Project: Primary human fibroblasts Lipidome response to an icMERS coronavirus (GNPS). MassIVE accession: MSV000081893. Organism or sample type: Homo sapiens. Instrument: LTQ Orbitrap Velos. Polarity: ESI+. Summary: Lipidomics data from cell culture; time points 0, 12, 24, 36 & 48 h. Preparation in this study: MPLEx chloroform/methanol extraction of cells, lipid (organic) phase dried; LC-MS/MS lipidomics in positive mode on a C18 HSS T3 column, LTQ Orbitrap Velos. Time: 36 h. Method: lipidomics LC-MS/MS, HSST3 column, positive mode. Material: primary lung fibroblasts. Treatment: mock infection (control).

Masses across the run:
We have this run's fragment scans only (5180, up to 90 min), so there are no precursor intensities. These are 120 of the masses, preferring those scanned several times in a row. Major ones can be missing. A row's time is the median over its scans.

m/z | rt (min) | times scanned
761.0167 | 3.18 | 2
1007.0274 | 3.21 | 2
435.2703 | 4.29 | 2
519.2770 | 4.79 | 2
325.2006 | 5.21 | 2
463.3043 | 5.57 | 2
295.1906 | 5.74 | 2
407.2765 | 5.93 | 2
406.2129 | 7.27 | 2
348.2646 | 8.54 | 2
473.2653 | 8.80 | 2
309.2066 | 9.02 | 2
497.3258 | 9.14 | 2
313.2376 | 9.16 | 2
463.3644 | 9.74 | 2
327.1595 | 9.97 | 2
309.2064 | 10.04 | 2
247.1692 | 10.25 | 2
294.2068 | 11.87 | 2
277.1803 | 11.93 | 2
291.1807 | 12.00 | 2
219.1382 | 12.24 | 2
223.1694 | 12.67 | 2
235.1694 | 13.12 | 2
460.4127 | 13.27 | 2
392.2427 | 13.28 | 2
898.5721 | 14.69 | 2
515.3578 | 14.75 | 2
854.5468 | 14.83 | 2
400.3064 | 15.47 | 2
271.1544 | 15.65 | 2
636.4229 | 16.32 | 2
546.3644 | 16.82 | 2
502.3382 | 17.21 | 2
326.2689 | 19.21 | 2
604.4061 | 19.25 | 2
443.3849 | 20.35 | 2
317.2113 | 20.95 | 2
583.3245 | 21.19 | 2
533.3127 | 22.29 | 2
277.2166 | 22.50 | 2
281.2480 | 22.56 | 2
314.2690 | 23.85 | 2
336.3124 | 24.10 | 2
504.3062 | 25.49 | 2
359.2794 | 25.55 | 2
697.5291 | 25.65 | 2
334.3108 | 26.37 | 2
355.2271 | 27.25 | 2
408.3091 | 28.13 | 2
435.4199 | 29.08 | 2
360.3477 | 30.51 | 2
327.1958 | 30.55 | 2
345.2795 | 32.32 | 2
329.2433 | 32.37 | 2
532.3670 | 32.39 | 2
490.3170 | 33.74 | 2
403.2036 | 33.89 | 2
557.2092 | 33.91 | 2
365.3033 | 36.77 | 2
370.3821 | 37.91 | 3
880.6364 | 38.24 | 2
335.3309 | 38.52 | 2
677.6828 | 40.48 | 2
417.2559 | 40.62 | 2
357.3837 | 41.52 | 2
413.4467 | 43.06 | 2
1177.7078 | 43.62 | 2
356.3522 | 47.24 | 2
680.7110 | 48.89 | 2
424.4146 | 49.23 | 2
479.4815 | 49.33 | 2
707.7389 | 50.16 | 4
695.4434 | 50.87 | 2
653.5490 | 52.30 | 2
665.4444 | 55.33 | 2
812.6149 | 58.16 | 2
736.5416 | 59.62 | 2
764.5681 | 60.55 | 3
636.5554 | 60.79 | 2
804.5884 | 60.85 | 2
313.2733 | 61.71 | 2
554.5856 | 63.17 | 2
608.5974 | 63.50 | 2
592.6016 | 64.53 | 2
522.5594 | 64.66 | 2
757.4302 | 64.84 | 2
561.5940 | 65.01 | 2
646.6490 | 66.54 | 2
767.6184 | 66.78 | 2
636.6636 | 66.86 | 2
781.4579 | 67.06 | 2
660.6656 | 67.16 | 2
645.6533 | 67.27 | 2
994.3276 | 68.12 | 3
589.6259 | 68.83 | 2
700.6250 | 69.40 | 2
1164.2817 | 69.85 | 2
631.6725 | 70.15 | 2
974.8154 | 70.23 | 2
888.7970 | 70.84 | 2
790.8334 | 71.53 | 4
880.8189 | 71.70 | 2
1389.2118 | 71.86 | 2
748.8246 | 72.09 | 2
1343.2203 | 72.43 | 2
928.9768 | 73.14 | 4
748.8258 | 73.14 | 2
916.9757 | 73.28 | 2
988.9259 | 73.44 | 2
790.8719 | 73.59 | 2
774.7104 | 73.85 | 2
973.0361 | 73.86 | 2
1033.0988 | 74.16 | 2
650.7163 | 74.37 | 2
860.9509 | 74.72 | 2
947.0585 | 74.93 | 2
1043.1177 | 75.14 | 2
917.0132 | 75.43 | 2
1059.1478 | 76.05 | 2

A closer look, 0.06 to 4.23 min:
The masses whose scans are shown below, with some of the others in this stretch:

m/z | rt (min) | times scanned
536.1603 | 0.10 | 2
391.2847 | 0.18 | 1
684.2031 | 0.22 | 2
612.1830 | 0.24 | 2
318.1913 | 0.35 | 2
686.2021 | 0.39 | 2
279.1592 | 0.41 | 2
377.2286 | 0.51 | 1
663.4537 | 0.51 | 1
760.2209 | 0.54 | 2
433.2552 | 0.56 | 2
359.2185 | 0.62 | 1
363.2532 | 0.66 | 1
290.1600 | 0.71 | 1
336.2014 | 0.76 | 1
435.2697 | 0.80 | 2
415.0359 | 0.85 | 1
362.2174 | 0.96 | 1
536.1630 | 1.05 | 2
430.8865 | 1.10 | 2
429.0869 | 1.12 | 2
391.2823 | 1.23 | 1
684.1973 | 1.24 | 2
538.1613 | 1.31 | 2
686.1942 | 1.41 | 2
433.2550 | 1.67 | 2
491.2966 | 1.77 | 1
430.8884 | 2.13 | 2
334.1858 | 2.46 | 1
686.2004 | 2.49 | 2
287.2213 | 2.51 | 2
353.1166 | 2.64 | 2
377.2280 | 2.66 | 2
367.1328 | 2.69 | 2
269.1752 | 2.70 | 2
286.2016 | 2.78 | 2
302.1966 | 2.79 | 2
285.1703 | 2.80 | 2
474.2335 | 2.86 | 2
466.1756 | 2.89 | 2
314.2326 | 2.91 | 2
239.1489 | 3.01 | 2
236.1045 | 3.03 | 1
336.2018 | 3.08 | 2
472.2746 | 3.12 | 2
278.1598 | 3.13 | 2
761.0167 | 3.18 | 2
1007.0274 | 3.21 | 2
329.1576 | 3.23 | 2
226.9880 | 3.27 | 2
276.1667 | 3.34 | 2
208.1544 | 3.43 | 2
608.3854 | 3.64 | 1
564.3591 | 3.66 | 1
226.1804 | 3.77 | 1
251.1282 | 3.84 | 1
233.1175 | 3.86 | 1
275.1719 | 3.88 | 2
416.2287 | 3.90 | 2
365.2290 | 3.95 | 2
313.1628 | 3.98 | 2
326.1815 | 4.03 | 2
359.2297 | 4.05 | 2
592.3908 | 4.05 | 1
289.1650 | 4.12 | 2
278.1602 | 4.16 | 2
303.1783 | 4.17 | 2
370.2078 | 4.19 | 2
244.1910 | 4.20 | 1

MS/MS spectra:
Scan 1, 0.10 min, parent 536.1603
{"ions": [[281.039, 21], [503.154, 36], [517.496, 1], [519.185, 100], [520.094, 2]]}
Reads as siloxane background ion. A better scan would help confirm this.

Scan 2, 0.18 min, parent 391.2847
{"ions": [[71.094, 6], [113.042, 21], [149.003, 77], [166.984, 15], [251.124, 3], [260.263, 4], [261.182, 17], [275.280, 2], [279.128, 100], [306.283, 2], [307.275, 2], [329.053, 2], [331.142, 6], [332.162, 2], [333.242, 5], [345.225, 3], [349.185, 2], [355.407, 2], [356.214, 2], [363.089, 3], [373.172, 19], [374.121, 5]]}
Tentative composition C24H39O4+. Some main peaks are unassigned, so the spectrum may be mixed.

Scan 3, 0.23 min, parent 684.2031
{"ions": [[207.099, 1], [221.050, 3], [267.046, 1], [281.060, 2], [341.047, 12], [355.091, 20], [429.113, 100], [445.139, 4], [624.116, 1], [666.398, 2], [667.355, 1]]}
Reads as siloxane background ion. A better scan would help confirm this.

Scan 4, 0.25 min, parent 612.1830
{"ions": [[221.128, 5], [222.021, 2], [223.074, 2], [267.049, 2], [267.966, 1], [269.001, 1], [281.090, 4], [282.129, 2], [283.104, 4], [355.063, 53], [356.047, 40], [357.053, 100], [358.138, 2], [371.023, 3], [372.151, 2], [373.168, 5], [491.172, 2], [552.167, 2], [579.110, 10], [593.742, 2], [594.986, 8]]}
Reads as siloxane background ion. A better scan would help confirm this.

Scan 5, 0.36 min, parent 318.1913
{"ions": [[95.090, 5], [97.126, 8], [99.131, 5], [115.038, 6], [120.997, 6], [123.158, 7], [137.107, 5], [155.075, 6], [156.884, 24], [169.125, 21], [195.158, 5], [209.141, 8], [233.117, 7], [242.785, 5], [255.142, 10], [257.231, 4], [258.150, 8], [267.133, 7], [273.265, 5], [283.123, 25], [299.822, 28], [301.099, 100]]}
Composition C15H28NO6+; not identified further. A better scan would help confirm this. Some main peaks are unassigned, so the spectrum may be mixed.

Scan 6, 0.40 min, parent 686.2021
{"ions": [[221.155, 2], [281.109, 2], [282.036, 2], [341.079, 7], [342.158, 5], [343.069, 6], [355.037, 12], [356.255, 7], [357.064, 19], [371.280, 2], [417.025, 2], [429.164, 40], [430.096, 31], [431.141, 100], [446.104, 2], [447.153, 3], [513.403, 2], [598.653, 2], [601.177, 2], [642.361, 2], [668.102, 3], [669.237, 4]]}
Reads as siloxane background ion. A better scan would help confirm this.

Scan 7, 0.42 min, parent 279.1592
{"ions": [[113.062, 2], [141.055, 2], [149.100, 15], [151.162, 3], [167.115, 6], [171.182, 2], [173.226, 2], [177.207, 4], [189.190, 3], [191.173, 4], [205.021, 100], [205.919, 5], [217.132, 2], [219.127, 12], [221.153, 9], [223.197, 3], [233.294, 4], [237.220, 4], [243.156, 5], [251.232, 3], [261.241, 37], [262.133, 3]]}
Composition C16H23O4+; not identified further. A better scan would help confirm this. Some main peaks are unassigned, so the spectrum may be mixed.

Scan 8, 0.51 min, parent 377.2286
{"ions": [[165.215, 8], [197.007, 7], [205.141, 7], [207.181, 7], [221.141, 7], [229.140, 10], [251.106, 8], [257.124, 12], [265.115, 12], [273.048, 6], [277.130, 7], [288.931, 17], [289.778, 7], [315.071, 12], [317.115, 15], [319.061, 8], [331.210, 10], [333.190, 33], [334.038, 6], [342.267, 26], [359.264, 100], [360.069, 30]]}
Tentative composition C20H34NaO5+. A better scan would help confirm this. Some main peaks are unassigned, so the spectrum may be mixed.

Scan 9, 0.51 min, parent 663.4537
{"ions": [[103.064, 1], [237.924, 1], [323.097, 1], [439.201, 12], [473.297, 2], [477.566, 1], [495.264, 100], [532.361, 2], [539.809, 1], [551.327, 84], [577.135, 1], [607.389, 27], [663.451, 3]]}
Likely Tris(2,4-di-tert-butylphenyl)phosphate, CC(C)(C)c1ccc(OP(=O)(Oc2ccc(C(C)(C)C)cc2C(C)(C)C)Oc2ccc(C(C)(C)C)cc2C(C)(C)C)c(C(C)(C)C)c1 or a close isomer (C42H63O4P, [M+H]+). Class: Organic phosphoric acids and derivatives.
Possible structures for C42H63O4P [M+H]+ (probability): Tris(2,4-di-tert-butylphenyl)phosphate, CC(C)(C)c1ccc(OP(=O)(Oc2ccc(C(C)(C)C)cc2C(C)(C)C)Oc2ccc(C(C)(C)C)cc2C(C)(C)C)c(C(C)(C)C)c1 (0.40) | tris(3,5-ditert-butylphenyl) phosphate, CC(C)(C)c1cc(OP(=O)(Oc2cc(C(C)(C)C)cc(C(C)(C)C)c2)Oc2cc(C(C)(C)C)cc(C(C)(C)C)c2)cc(C(C)(C)C)c1 (0.04) | something else (0.56)
Peak formulas, by exact mass: 439.201 C26H32O4P+ | 495.264 C30H40O4P+ | 551.327 C34H48O4P+ | 607.389 C38H56O4P+ (C4H8 lost) | 663.451 C42H64O4P+ precursor

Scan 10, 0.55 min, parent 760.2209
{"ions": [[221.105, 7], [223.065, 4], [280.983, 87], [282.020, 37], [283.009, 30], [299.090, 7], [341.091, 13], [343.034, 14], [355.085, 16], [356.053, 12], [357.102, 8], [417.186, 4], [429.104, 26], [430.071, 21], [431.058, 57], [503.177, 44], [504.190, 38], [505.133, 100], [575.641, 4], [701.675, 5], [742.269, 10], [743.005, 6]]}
Reads as siloxane background ion. A better scan would help confirm this.

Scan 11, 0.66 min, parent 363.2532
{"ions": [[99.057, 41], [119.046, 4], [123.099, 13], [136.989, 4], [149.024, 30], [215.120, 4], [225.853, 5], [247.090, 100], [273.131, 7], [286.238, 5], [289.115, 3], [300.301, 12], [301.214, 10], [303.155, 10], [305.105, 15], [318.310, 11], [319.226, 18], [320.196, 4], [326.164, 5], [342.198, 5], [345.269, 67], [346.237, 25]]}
Tentative composition C22H35O4+. Some main peaks are unassigned, so the spectrum may be mixed.

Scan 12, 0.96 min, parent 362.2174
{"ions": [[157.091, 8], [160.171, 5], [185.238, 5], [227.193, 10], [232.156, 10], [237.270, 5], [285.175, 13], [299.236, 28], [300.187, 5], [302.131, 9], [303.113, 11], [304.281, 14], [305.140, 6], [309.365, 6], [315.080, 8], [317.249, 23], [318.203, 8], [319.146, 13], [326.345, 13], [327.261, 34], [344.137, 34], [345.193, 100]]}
Mass differences fit NH3 to 345.193. Fragments with one fitting formula: 160.171 C9H22NO+.

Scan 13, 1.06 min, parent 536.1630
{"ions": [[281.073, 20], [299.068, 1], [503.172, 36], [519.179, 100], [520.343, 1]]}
Reads as siloxane background ion. A better scan would help confirm this.

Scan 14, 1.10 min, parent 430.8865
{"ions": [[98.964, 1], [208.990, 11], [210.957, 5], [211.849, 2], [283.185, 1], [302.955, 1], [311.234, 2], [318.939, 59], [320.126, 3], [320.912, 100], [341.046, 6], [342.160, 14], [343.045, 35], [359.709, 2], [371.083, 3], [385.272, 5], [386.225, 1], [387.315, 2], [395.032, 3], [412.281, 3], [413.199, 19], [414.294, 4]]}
Reads as inorganic or metal-containing ion. A better scan would help confirm this.

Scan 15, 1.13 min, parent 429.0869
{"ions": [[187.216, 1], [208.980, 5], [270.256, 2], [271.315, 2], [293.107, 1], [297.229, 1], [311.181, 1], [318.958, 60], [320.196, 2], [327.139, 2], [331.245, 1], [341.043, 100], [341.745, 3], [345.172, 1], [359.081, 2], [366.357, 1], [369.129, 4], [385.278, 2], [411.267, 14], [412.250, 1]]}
Reads as siloxane background ion. A better scan would help confirm this.

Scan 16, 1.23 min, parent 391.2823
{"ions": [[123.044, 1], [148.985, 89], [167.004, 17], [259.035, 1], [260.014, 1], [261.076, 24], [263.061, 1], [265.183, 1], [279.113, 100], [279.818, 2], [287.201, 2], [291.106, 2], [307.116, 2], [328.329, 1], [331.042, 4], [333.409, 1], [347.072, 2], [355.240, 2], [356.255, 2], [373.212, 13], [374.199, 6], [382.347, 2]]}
Tentative composition C24H39O4+. A better scan would help confirm this. Some main peaks are unassigned, so the spectrum may be mixed.

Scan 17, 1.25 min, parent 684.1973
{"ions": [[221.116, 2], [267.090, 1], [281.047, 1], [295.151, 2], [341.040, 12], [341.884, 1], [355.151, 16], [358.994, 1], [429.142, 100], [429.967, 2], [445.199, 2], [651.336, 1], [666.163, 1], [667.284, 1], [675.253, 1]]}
Reads as siloxane background ion. A better scan would help confirm this.

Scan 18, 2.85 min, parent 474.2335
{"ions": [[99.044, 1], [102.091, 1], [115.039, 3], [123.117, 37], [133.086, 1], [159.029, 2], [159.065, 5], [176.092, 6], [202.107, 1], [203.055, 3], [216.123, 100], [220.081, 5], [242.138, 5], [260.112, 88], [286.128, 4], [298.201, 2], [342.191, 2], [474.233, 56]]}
Tentative composition C22H36NO10+.
Peak formulas, by exact mass: 123.117 C9H15+ | 159.065 C7H11O4+ | 176.092 C7H14NO4+ | 216.123 C10H18NO4+ | 220.081 C8H14NO6+ | 242.138 C12H20NO4+ | 260.112 C11H18NO6+ | 474.233 C22H36NO10+ precursor

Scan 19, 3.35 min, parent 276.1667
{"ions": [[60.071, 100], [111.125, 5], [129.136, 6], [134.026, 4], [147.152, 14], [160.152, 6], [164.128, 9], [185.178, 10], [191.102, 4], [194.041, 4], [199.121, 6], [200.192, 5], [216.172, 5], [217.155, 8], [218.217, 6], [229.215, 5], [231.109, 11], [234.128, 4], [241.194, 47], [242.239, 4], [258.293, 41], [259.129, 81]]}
Mass differences fit C2H7N to 231.109.

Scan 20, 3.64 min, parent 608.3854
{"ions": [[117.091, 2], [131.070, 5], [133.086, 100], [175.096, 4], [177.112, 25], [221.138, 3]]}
[M+NH4]+ of C26H54O14: HO-PEG13-OH, OCCOCCOCCOCCOCCOCCOCCOCCOCCOCCOCCOCCOCCO. Class: Organooxygen compounds.
Possible structures for C26H54O14 [M+NH4]+ (probability): HO-PEG13-OH, OCCOCCOCCOCCOCCOCCOCCOCCOCCOCCOCCOCCOCCO (0.93) | something else (0.07)
Peak formulas, by exact mass: 131.070 C6H11O3+ | 133.086 C6H13O3+ | 177.112 C8H17O4+

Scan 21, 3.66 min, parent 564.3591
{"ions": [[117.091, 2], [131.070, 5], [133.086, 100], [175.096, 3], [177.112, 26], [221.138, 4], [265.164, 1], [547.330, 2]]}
[M+NH4]+ of C24H50O13: dodecaethylene glycol, OCCOCCOCCOCCOCCOCCOCCOCCOCCOCCOCCOCCO. Class: Organooxygen compounds.
Possible structures for C24H50O13 [M+NH4]+ (probability): dodecaethylene glycol, OCCOCCOCCOCCOCCOCCOCCOCCOCCOCCOCCOCCO (0.92) | something else (0.08)
Peak formulas, by exact mass: 131.070 C6H11O3+ | 133.086 C6H13O3+ | 177.112 C8H17O4+

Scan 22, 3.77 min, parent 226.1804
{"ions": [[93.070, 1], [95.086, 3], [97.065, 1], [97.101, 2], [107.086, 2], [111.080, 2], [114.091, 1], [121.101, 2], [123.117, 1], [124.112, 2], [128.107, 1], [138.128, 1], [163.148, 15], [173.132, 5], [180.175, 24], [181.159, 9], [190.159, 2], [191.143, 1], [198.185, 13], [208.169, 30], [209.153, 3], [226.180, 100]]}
Composition C13H24NO2+; not identified further.
Peak formulas, by exact mass: 95.086 C7H11+ | 97.101 C7H13+ | 107.086 C8H11+ | 111.080 C7H11O+ | 114.091 C6H12NO+ | 121.101 C9H13+ | 124.112 C8H14N+ | 138.128 C9H16N+ (C4H8O2 lost) | 163.148 C12H19+ (CH5NO2 lost) | 173.132 C13H17+ (2 H2O + NH3 lost) | 180.175 C12H22N+ (CH2O2 lost) | 181.159 C12H21O+ (CH3NO lost) | 190.159 C13H20N+ (2 H2O lost) | 191.143 C13H19O+ (H2O + NH3 lost) | 198.185 C12H24NO+ (CO lost) | 208.169 C13H22NO+ (H2O lost) | 209.153 C13H21O2+ (NH3 lost) | 226.180 C13H24NO2+ precursor

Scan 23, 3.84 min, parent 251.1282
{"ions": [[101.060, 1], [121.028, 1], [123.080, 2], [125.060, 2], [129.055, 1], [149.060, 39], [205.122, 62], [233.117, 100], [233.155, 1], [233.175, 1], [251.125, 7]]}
Ion C14H19O4+, likely [M+H]+ of C14H18O4; structure open. Class: Organooxygen compounds.
Possible structures for C14H18O4 [M+H]+ (probability): 5-(4-ethoxyphenyl)-3-methyl-5-oxopentanoic acid, CCOc1ccc(C(=O)CC(C)CC(=O)O)cc1 (0.22) | 6-(4-ethoxyphenyl)-6-oxohexanoic acid, CCOc1ccc(C(=O)CCCCC(=O)O)cc1 (0.17) | something else (0.61)
Peak formulas, by exact mass: 149.060 C9H9O2+ | 205.122 C13H17O2+ (CH2O2 lost) | 233.117 C14H17O3+ (H2O lost) | 251.125 C14H19O4+ precursor

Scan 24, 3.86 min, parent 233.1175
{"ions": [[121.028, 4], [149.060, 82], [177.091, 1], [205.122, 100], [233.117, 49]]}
Comes out with scan 23, and together they fit one molecule, C14H18O4, as [M+H]+ there and [M+H-H2O]+ here. So this ion is probably C14H17O3+.
Peak formulas, by exact mass: 121.028 C7H5O2+ | 149.060 C9H9O2+ (C5H8O lost) | 205.122 C13H17O2+ (CO lost) | 233.117 C14H17O3+ precursor

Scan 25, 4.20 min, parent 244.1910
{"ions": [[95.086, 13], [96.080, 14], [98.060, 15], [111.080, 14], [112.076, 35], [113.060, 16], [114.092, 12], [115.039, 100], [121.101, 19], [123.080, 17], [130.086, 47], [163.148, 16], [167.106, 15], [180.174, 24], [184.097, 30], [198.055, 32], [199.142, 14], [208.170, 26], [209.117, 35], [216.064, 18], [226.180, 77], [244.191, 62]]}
Ion C13H26NO3+, likely [M+H]+ of C13H25NO3; structure open.
Peak formulas, by exact mass: 95.086 C7H11+ | 96.080 C6H10N+ | 98.060 C5H8NO+ | 111.080 C7H11O+ | 112.076 C6H10NO+ | 113.060 C6H9O2+ | 114.092 C6H12NO+ | 115.039 C5H7O3+ | 121.101 C9H13+ | 123.080 C8H11O+ | 130.086 C6H12NO2+ | 163.148 C12H19+ | 167.106 C10H15O2+ | 180.174 C12H22N+ (CH2O2 + H2O lost) | 208.170 C13H22NO+ (2 H2O lost) | 226.180 C13H24NO2+ (H2O lost) | 244.191 C13H26NO3+ precursor

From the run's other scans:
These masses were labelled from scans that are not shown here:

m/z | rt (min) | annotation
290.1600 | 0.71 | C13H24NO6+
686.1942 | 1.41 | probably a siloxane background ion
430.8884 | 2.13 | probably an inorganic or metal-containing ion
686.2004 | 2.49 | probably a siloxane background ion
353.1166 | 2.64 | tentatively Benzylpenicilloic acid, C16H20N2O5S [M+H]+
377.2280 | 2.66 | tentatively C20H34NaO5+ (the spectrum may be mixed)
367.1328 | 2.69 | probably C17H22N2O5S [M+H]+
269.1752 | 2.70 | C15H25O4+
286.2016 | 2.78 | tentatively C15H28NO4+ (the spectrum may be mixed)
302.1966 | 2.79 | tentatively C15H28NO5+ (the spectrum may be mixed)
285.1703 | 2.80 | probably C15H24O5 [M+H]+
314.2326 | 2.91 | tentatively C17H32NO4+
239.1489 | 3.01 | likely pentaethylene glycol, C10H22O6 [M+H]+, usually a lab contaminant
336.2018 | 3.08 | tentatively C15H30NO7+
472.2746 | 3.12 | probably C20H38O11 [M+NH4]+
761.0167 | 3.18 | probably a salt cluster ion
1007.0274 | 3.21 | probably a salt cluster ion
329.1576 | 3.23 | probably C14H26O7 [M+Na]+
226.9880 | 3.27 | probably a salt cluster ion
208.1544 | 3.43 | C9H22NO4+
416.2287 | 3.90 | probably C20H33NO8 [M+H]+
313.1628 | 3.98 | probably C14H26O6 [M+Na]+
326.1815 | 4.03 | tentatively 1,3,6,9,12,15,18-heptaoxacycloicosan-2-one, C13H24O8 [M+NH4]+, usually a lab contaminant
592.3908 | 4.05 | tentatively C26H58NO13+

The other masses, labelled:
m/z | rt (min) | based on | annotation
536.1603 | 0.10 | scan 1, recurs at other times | probably a siloxane background ion (perhaps background, or a peak's tail)
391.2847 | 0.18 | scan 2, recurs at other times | tentatively C24H39O4+ (the spectrum may be mixed) (perhaps background, or a peak's tail)
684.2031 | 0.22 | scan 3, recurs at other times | probably a siloxane background ion (perhaps background, or a peak's tail)
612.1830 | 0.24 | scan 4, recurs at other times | probably a siloxane background ion (perhaps background, or a peak's tail)
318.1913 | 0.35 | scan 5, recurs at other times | probably C15H28NO6+ (the spectrum may be mixed) (perhaps background, or a peak's tail)
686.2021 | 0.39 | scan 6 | probably a siloxane background ion
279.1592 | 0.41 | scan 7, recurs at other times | probably C16H23O4+ (the spectrum may be mixed) (perhaps background, or a peak's tail)
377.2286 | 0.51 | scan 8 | tentatively C20H34NaO5+ (the spectrum may be mixed)
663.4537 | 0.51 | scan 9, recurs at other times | likely Tris(2,4-di-tert-butylphenyl)phosphate or an isomer, C42H63O4P [M+H]+, usually a lab contaminant (perhaps background, or a peak's tail)
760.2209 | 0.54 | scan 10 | probably a siloxane background ion
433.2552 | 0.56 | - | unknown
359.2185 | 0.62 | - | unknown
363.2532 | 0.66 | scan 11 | tentatively C22H35O4+ (the spectrum may be mixed)
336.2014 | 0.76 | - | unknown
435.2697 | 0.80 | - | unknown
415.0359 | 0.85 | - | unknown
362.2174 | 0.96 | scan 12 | unknown
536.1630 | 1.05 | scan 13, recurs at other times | probably a siloxane background ion (perhaps background, or a peak's tail)
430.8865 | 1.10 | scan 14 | probably an inorganic or metal-containing ion
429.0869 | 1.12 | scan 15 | probably a siloxane background ion
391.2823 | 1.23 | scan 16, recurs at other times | tentatively C24H39O4+ (the spectrum may be mixed) (perhaps background, or a peak's tail)
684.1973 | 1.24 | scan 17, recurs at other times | probably a siloxane background ion (perhaps background, or a peak's tail)
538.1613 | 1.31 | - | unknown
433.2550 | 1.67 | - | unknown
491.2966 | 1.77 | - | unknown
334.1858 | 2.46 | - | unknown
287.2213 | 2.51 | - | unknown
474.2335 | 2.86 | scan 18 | tentatively C22H36NO10+
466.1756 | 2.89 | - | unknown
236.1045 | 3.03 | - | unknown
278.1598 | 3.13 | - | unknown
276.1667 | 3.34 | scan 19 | unknown
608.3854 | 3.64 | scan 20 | HO-PEG13-OH, C26H54O14 [M+NH4]+, usually a lab contaminant
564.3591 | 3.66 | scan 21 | dodecaethylene glycol, C24H50O13 [M+NH4]+, usually a lab contaminant
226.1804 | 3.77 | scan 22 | C13H24NO2+
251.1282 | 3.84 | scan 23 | probably C14H18O4 [M+H]+
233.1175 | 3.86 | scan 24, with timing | probably [M+H-H2O]+ of the molecule that gives 251.1282 (C14H18O4)
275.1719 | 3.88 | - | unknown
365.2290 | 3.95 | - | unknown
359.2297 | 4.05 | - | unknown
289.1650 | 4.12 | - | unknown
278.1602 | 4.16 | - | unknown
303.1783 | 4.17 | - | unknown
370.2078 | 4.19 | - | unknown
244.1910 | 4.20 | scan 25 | probably C13H25NO3 [M+H]+

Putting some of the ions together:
- At 3.84 min, 2 masses probably come from one molecule, C14H18O4: 251.1282 [M+H]+ and 233.1175 [M+H-H2O]+.